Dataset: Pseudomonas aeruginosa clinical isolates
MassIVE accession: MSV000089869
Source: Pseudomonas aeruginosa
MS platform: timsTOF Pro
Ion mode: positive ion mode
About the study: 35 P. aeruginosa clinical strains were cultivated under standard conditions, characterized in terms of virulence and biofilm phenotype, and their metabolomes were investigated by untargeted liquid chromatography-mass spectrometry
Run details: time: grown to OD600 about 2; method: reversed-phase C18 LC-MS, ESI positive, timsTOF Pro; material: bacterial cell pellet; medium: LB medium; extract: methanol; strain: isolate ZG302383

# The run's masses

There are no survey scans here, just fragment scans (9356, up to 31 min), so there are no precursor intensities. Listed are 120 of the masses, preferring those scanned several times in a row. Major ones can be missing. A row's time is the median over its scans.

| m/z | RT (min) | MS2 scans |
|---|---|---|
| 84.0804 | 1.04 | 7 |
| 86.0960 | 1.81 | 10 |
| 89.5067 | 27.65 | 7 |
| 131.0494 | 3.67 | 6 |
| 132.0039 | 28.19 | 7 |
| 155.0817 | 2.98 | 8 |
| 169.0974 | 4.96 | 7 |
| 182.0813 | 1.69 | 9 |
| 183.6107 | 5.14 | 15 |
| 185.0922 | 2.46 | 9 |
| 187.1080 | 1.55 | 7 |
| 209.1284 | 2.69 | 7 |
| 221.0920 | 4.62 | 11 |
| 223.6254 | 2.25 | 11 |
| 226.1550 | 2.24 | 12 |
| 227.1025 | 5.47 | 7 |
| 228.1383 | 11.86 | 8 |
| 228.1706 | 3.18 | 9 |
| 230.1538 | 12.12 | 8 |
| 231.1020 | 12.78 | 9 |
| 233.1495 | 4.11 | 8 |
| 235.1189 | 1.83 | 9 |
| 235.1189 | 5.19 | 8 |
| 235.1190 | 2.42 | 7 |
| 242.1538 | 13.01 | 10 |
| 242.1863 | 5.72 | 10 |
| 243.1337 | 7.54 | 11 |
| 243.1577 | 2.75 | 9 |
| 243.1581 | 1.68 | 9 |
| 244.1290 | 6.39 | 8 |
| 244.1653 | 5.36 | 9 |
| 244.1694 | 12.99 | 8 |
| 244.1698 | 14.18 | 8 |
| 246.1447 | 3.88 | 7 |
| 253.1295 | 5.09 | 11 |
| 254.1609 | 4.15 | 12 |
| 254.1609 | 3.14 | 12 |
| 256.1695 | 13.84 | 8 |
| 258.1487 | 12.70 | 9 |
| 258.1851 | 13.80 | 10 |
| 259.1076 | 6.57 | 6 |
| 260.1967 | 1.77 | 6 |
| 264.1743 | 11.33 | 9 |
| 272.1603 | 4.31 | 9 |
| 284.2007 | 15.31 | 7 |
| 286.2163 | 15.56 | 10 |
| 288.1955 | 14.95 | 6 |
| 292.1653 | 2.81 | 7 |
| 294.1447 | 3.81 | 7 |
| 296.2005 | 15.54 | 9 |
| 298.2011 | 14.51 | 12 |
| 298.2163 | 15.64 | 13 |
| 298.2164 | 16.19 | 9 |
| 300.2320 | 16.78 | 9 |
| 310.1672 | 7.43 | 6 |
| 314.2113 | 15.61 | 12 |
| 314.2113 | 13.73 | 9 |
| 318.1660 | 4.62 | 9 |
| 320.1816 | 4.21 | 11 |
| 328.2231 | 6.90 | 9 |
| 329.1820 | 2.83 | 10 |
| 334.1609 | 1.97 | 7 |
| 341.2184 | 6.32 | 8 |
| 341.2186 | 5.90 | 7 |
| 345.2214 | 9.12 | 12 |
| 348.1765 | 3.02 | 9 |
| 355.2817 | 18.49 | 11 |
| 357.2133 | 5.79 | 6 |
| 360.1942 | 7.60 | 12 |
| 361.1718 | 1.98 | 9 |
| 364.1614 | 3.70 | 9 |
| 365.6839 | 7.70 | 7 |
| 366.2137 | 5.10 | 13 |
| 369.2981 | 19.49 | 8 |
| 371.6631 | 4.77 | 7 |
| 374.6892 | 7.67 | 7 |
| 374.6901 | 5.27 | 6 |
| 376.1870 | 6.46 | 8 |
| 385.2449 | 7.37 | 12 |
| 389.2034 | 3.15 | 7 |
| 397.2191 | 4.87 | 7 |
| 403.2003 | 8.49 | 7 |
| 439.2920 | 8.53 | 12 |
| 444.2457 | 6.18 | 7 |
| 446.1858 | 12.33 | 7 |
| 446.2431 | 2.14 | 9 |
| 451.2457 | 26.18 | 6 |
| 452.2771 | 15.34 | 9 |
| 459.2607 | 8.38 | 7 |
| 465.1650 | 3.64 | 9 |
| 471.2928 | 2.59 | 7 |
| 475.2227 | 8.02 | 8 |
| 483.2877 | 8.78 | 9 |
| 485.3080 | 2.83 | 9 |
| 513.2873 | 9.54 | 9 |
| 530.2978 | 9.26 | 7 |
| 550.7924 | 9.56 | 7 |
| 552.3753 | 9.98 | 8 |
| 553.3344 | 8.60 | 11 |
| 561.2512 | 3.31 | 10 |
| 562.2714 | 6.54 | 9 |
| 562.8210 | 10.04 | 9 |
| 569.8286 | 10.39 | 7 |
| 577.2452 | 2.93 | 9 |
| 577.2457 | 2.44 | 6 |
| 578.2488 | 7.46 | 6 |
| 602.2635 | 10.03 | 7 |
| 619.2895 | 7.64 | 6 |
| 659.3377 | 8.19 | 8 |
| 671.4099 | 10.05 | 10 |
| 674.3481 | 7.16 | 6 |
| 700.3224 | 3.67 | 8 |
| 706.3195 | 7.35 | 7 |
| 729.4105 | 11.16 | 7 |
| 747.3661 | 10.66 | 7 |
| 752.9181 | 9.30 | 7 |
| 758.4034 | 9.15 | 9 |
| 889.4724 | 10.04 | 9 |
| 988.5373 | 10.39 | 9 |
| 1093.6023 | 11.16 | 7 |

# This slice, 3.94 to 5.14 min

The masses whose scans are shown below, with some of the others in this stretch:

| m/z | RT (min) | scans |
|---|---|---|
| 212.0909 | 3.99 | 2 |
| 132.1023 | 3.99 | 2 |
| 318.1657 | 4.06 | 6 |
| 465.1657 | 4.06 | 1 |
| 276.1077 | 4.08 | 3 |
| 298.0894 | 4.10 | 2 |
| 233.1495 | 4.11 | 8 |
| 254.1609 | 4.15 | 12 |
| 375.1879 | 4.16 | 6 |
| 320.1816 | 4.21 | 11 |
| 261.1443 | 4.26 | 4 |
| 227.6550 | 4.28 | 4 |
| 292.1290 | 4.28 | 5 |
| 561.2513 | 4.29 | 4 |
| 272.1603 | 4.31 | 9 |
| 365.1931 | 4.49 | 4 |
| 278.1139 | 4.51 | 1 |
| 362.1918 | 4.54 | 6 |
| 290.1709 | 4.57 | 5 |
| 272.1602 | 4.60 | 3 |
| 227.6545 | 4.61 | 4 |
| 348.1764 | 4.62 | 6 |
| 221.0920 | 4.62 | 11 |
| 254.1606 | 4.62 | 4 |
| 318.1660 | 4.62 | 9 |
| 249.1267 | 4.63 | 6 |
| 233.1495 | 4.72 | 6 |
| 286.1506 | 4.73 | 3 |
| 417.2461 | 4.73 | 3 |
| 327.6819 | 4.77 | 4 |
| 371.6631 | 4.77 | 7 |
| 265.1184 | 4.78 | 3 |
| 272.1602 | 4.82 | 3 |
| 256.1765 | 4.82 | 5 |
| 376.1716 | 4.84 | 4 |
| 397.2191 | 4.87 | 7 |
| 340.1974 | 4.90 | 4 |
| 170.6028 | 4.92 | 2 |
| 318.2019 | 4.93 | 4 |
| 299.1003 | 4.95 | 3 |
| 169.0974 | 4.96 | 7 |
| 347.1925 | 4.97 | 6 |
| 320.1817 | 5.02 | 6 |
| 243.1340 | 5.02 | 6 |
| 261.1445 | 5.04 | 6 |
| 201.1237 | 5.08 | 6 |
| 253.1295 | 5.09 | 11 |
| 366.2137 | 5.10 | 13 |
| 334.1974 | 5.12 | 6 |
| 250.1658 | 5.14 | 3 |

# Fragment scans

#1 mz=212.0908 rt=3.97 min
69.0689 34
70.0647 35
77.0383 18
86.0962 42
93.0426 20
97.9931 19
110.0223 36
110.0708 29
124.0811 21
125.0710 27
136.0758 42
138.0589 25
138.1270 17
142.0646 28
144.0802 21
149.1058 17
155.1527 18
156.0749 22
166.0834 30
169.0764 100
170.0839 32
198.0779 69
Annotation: Fragments with one fitting formula: 136.0758 C8H10NO+, 110.0708 C5H8N3+, 86.0962 C5H12N+, 77.0383 C6H5+, 70.0647 C4H8N+. Formula: undetermined. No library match.

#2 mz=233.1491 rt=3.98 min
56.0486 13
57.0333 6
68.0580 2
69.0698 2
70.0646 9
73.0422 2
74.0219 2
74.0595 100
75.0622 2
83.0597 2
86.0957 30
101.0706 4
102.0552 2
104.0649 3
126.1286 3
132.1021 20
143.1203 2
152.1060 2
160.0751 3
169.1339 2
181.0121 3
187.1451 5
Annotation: Likely formula C10H20N2O4 ([M+H]+, ion C10H21N2O4+). Class: Carboxylic acids and derivatives.
Assigned peaks: 187.1451: C9H19N2O2+ (loss of CH2O2); 132.1021: C6H14NO2+; 86.0957: C5H12N+; 74.0595: C3H8NO+; 70.0646: C4H8N+; 57.0333: C3H5O+; 56.0486: C3H6N+

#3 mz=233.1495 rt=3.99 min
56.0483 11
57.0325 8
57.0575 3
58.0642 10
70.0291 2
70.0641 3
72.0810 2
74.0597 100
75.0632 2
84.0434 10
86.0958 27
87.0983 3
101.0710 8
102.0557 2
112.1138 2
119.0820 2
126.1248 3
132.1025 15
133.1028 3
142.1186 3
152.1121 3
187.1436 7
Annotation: Likely formula C10H20N2O4 ([M+H]+, ion C10H21N2O4+). Class: Carboxylic acids and derivatives.
Assigned peaks: 187.1436: C9H19N2O2+ (loss of CH2O2); 132.1025: C6H14NO2+; 101.0710: C4H9N2O+; 86.0958: C5H12N+; 74.0597: C3H8NO+; 58.0642: C3H8N+

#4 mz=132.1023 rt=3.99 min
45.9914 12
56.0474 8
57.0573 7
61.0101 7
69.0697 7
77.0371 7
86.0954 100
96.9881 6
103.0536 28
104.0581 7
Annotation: The ion is C6H14NO2+. This scan alone may not settle the call.

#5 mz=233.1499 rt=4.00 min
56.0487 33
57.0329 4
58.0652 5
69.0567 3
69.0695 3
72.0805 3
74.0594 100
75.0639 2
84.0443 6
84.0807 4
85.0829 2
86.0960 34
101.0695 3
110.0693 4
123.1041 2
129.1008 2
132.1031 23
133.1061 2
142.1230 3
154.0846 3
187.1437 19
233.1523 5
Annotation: Likely formula C10H20N2O4 ([M+H]+, ion C10H21N2O4+). Class: Carboxylic acids and derivatives.
Assigned peaks: 233.1523: C10H21N2O4+ (precursor); 187.1437: C9H19N2O2+ (loss of CH2O2); 132.1031: C6H14NO2+; 86.0960: C5H12N+; 84.0807: C5H10N+; 84.0443: C4H6NO+; 74.0594: C3H8NO+; 58.0652: C3H8N+; 57.0329: C3H5O+; 56.0487: C3H6N+

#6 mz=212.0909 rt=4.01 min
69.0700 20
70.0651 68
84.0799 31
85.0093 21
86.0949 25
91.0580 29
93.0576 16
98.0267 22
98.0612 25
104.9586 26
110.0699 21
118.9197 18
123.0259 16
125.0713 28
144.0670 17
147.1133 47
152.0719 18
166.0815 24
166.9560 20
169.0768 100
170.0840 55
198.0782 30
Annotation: Fragments with one fitting formula: 147.1133 C6H15N2O2+, 70.0651 C4H8N+, 69.0700 C5H9+. Formula: undetermined. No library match.

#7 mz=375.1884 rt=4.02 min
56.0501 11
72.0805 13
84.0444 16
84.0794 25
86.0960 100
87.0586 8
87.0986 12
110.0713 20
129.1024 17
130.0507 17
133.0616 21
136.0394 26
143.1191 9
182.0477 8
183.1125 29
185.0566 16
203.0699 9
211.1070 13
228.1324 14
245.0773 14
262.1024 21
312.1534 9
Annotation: Likely formula C15H26N4O7 ([M+H]+, ion C15H27N4O7+). Class: Polypeptides.
Chance of each structure for C15H26N4O7 [M+H]+: Leu-Asn-Glu, CC(C)CC(N)C(=O)NC(CC(N)=O)C(=O)NC(CCC(=O)O)C(=O)O: 27%; Ile-Asn-Glu, CCC(C)C(N)C(=O)NC(CC(N)=O)C(=O)NC(CCC(=O)O)C(=O)O: 6%; something else: 67%
Assigned peaks: 245.0773: C9H13N2O6+; 203.0699: C12H11O3+; 185.0566: C7H9N2O4+; 183.1125: C9H15N2O2+; 136.0394: C7H6NO2+; 133.0616: C4H9N2O3+; 130.0507: C5H8NO3+; 129.1024: C6H13N2O+; 110.0713: C5H8N3+; 86.0960: C5H12N+; 84.0444: C4H6NO+; 72.0805: C4H10N+; 56.0501: C3H6N+

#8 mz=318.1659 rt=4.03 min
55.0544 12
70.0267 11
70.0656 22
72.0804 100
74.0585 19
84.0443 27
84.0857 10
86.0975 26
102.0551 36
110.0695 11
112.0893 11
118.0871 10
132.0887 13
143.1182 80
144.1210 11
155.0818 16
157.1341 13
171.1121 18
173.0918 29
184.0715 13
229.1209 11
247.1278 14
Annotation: Likely formula C13H23N3O6 ([M+H]+, ion C13H24N3O6+).
Chance of each structure for C13H23N3O6 [M+H]+: Ala-Glu-Val, CC(N)C(=O)NC(CCC(=O)O)C(=O)NC(C(=O)O)C(C)C: 21%; Ala-Val-Glu, CC(N)C(=O)NC(C(=O)NC(CCC(=O)O)C(=O)O)C(C)C: 5%; something else: 74%
Assigned peaks: 229.1209: C13H15N3O+•; 184.0715: C7H10N3O3+; 173.0918: C7H13N2O3+; 171.1121: C8H15N2O2+; 157.1341: C8H17N2O+; 155.0818: C7H11N2O2+; 143.1182: C7H15N2O+; 118.0871: C5H12NO2+; 102.0551: C4H8NO2+; 86.0975: C5H12N+; 84.0443: C4H6NO+; 72.0804: C4H10N+; 70.0656: C4H8N+; 55.0544: C4H7+

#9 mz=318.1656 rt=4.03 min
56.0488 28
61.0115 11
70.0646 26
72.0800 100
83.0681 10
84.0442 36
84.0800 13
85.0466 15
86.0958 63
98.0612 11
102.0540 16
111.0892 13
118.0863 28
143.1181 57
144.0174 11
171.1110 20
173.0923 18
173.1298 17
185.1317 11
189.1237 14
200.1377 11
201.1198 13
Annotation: Likely formula C13H23N3O6 ([M+H]+, ion C13H24N3O6+).
Chance of each structure for C13H23N3O6 [M+H]+: Ala-Val-Glu, CC(N)C(=O)NC(C(=O)NC(CCC(=O)O)C(=O)O)C(C)C: 8%; Gly-Leu-Glu, CC(C)CC(NC(=O)CN)C(=O)NC(CCC(=O)O)C(=O)O: 7%; Leu-Gly-Glu, CC(C)CC(N)C(=O)NCC(=O)NC(CCC(=O)O)C(=O)O: 6%; Ala-Glu-Val, CC(N)C(=O)NC(CCC(=O)O)C(=O)NC(C(=O)O)C(C)C: 6%; Gly-Ile-Glu, CCC(C)C(NC(=O)CN)C(=O)NC(CCC(=O)O)C(=O)O: 5%; something else: 68%
Assigned peaks: 189.1237: C8H17N2O3+; 173.0923: C7H13N2O3+; 144.0174: C4H4N2O4+•; 143.1181: C7H15N2O+; 118.0863: C5H12NO2+; 86.0958: C5H12N+; 84.0800: C5H10N+; 84.0442: C4H6NO+; 72.0800: C4H10N+; 70.0646: C4H8N+; 56.0488: C3H6N+

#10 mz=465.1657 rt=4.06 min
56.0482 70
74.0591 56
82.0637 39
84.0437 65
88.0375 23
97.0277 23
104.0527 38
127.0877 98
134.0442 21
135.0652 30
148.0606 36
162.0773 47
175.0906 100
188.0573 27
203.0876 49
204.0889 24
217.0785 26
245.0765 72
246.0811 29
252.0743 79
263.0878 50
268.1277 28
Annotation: Likely formula C17H28N4O9S ([M+H]+, ion C17H29N4O9S+). Class: Polypeptides.
Chance of each structure for C17H28N4O9S [M+H]+: CSCCC(NC(=O)C(C)N)C(=O)NC(CCC(=O)O)C(=O)NC(CC(=O)O)C(=O)O (in silico): 17%; something else: 83%
Assigned peaks: 263.0878: C9H15N2O7+; 252.0743: C11H12N2O5+•; 245.0765: C9H13N2O6+; 175.0906: C7H15N2OS+; 162.0773: C6H12NO4+; 148.0606: C5H10NO4+; 135.0652: C5H11O4+; 134.0442: C4H8NO4+; 127.0877: C6H11N2O+; 104.0527: C4H10NS+; 97.0277: C5H5O2+; 84.0437: C4H6NO+

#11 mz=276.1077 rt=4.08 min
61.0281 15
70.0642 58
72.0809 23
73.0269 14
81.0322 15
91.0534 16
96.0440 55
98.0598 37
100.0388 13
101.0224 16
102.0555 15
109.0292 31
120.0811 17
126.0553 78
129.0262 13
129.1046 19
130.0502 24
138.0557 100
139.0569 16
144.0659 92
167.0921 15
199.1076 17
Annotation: The ion is C11H18NO7+.
Assigned peaks: 167.0921: C6H15O5+; 144.0659: C6H10NO3+; 138.0557: C7H8NO2+; 130.0502: C5H8NO3+; 126.0553: C6H8NO2+; 120.0811: C8H10N+; 109.0292: C6H5O2+; 102.0555: C4H8NO2+; 100.0388: C4H6NO2+; 98.0598: C5H8NO+; 96.0440: C5H6NO+; 91.0534: C7H7+; 72.0809: C4H10N+; 61.0281: C2H5O2+

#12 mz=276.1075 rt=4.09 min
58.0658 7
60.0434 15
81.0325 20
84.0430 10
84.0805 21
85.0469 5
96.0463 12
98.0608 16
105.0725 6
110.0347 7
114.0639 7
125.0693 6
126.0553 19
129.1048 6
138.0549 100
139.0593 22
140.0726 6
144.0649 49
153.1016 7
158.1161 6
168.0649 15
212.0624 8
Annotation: The ion is C11H18NO7+.
Assigned peaks: 168.0649: C8H10NO3+; 144.0649: C6H10NO3+; 138.0549: C7H8NO2+; 126.0553: C6H8NO2+; 98.0608: C5H8NO+; 84.0805: C5H10N+; 58.0658: C3H8N+

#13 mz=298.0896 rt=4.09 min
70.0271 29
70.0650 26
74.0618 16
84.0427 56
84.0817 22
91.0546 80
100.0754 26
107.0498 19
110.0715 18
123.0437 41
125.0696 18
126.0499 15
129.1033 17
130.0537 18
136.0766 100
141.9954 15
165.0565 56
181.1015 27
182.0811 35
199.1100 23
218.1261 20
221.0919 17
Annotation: The ion is C11H17NNaO7+. This ion alone may not settle the call.
Assigned peaks: 182.0811: C9H12NO3+; 136.0766: C8H10NO+; 123.0437: C7H7O2+; 107.0498: C7H7O+; 100.0754: C5H10NO+; 91.0546: C7H7+; 84.0817: C5H10N+; 84.0427: C2H7NNaO+; 70.0650: C4H8N+; 70.0271: CH5NNaO+

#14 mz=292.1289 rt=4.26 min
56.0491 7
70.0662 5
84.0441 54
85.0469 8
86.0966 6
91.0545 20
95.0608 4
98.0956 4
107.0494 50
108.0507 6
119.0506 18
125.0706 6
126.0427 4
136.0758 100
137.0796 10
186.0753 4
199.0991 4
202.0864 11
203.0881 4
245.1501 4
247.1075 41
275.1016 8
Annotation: Likely formula C14H17N3O4 ([M+H]+, ion C14H18N3O4+). Class: Carboxylic acids and derivatives.
Assigned peaks: 247.1075: C13H15N2O3+ (loss of CH3NO); 202.0864: C12H12NO2+ (loss of C2H6N2O2); 136.0758: C8H10NO+; 125.0706: C6H9N2O+; 107.0494: C7H7O+; 95.0608: C5H7N2+; 91.0545: C7H7+; 86.0966: C5H12N+; 84.0441: C4H6NO+; 70.0662: C4H8N+; 56.0491: C3H6N+

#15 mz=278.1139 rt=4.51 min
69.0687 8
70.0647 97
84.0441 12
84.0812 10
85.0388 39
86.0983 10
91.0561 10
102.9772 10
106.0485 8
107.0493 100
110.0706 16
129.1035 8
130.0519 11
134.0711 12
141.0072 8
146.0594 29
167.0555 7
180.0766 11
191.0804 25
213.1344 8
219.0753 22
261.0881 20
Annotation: Ion formula probably C13H16N3O4+. This ion alone may not settle the call.
Assigned peaks: 261.0881: C13H13N2O4+ (loss of NH3); 180.0766: C8H10N3O2+ (loss of C5H6O2); 146.0594: C9H8NO+; 134.0711: C7H8N3+; 130.0519: C8H6N2+•; 110.0706: C5H8N3+; 107.0493: C7H7O+; 85.0388: C3H5N2O+; 84.0812: C5H10N+; 84.0441: C4H6NO+; 70.0647: C4H8N+

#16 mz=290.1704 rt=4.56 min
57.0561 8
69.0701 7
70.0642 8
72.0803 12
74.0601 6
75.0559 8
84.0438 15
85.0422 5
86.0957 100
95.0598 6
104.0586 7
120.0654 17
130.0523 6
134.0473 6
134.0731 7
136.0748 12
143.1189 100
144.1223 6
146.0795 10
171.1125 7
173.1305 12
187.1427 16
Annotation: Fragments with one fitting formula: 120.0654 C4H10NO3+, 95.0598 C5H7N2+, 84.0438 C4H6NO+, 75.0559 C2H7N2O+, 74.0601 C3H8NO+, 72.0803 C4H10N+, 69.0701 C5H9+. Formula: undetermined. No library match.

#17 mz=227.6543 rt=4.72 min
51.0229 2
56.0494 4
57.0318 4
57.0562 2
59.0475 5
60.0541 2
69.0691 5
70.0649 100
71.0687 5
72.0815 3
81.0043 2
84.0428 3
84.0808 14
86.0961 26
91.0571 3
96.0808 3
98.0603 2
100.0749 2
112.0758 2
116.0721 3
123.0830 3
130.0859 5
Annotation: Formula: undetermined. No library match.

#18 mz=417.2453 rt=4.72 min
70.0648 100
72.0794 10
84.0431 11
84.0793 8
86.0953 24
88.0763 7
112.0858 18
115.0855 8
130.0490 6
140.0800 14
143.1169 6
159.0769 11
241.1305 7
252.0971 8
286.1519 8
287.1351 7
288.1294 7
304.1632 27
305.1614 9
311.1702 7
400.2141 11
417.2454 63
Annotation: Likely formula C17H32N6O6 ([M+H]+, ion C17H33N6O6+).
Assigned peaks: 417.2454: C17H33N6O6+ (precursor); 305.1614: C15H21N4O3+; 288.1294: C10H18N5O5+; 287.1351: C11H19N4O5+; 286.1519: C11H20N5O4+; 241.1305: C10H17N4O3+; 159.0769: C6H11N2O3+; 88.0763: C4H10NO+; 70.0648: C4H8N+

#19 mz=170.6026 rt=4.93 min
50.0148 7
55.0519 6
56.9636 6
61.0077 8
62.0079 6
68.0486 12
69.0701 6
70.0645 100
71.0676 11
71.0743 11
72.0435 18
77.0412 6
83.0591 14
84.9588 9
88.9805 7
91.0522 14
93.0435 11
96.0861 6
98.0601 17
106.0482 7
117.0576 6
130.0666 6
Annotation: Formula: undetermined. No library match.

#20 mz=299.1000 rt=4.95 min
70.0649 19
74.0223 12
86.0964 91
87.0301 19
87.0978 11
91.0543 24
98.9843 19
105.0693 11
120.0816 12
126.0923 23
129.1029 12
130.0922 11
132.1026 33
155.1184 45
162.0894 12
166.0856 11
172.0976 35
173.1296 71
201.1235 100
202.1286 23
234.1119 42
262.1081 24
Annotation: Likely formula C9H19N2O7P ([M+H]+, ion C9H20N2O7P+). Class: Carboxylic acids and derivatives.
Chance of each structure for C9H19N2O7P [M+H]+: CC(C)CC(NC(=O)C(N)COP(=O)(O)O)C(=O)O (in silico): 7%; CCC(C)C(NC(=O)C(N)COP(=O)(O)O)C(=O)O (in silico): 4%; something else: 89%
Assigned peaks: 201.1235: C9H17N2O3+ (loss of H3PO4); 173.1296: C8H17N2O2+; 172.0976: C8H14NO3+; 155.1184: C8H15N2O+; 132.1026: C6H14NO2+; 129.1029: C6H13N2O+; 126.0923: C7H12NO+; 120.0816: C8H10N+; 105.0693: C8H9+; 98.9843: H4O4P+; 91.0543: C7H7+; 86.0964: C5H12N+; 70.0649: C4H8N+

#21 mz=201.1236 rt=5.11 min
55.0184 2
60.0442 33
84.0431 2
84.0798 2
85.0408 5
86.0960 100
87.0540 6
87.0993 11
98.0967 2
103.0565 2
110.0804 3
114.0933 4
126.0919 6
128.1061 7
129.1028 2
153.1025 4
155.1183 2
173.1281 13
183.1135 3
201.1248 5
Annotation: The ion is C9H17N2O3+. Class: Carboxylic acids and derivatives.
Assigned peaks: 201.1248: C9H17N2O3+ (precursor); 173.1281: C8H17N2O2+ (loss of CO); 126.0919: C7H12NO+ (loss of C2H5NO2); 86.0960: C5H12N+; 60.0442: C2H6NO+

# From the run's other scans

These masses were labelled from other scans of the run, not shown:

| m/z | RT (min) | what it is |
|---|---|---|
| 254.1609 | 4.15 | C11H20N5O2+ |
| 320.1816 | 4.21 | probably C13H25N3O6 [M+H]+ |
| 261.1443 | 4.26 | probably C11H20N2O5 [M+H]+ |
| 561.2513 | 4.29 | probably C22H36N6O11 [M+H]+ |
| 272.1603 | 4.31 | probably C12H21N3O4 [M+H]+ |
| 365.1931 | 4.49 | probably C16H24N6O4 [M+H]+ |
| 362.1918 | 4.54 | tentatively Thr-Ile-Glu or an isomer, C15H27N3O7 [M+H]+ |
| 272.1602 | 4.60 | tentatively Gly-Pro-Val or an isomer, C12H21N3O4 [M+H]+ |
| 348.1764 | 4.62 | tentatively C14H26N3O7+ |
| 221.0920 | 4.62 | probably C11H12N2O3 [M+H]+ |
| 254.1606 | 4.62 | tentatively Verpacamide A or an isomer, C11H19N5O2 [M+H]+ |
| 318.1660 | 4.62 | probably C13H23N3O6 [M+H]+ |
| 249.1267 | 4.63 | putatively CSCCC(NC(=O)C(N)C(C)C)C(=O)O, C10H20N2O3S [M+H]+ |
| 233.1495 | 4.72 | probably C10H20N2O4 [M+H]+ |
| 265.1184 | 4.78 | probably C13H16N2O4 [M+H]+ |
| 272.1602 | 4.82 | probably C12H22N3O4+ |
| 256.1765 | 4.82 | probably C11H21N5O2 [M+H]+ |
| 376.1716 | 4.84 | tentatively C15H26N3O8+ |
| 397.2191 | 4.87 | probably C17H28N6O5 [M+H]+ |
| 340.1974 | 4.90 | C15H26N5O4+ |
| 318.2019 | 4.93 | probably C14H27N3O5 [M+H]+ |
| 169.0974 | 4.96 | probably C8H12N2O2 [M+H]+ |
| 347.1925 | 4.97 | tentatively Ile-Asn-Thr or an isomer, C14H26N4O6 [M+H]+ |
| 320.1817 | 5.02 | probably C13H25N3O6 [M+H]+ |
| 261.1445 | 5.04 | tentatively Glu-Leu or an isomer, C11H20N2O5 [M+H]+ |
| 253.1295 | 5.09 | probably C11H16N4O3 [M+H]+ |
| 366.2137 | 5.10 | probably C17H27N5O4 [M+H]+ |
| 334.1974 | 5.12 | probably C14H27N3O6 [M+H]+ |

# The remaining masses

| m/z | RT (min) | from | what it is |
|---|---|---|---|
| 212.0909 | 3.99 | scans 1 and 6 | unassigned |
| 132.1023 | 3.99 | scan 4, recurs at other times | probably C6H14NO2+ (perhaps background, or a peak's tail) |
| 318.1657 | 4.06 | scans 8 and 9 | probably C13H23N3O6 [M+H]+ |
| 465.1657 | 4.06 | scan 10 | probably C17H28N4O9S [M+H]+ |
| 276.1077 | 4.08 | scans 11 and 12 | C11H18NO7+ |
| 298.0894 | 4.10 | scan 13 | probably C11H17NNaO7+ |
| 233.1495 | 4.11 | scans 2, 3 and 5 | probably C10H20N2O4 [M+H]+ |
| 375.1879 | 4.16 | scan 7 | probably C15H26N4O7 [M+H]+ |
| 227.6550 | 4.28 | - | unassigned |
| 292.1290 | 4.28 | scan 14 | probably C14H17N3O4 [M+H]+ |
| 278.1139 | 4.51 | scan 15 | tentatively C13H16N3O4+ |
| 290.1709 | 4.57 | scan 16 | unassigned |
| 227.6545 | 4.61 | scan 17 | unassigned |
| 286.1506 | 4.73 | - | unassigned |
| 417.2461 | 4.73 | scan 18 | probably C17H32N6O6 [M+H]+ |
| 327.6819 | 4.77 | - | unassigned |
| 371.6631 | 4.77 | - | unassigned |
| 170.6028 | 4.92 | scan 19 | unassigned |
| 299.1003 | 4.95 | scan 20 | probably C9H19N2O7P [M+H]+ |
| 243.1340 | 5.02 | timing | probably [M+H-H2O]+ of the molecule that gives 261.1445 (tentatively Glu-Leu or an isomer) |
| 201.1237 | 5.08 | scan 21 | C9H17N2O3+ |
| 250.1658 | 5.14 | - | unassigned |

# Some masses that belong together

- At 5.04 min, 2 masses probably come from one molecule, tentatively Glu-Leu or an isomer (C11H20N2O5): 261.1445 [M+H]+ and 243.1340 [M+H-H2O]+.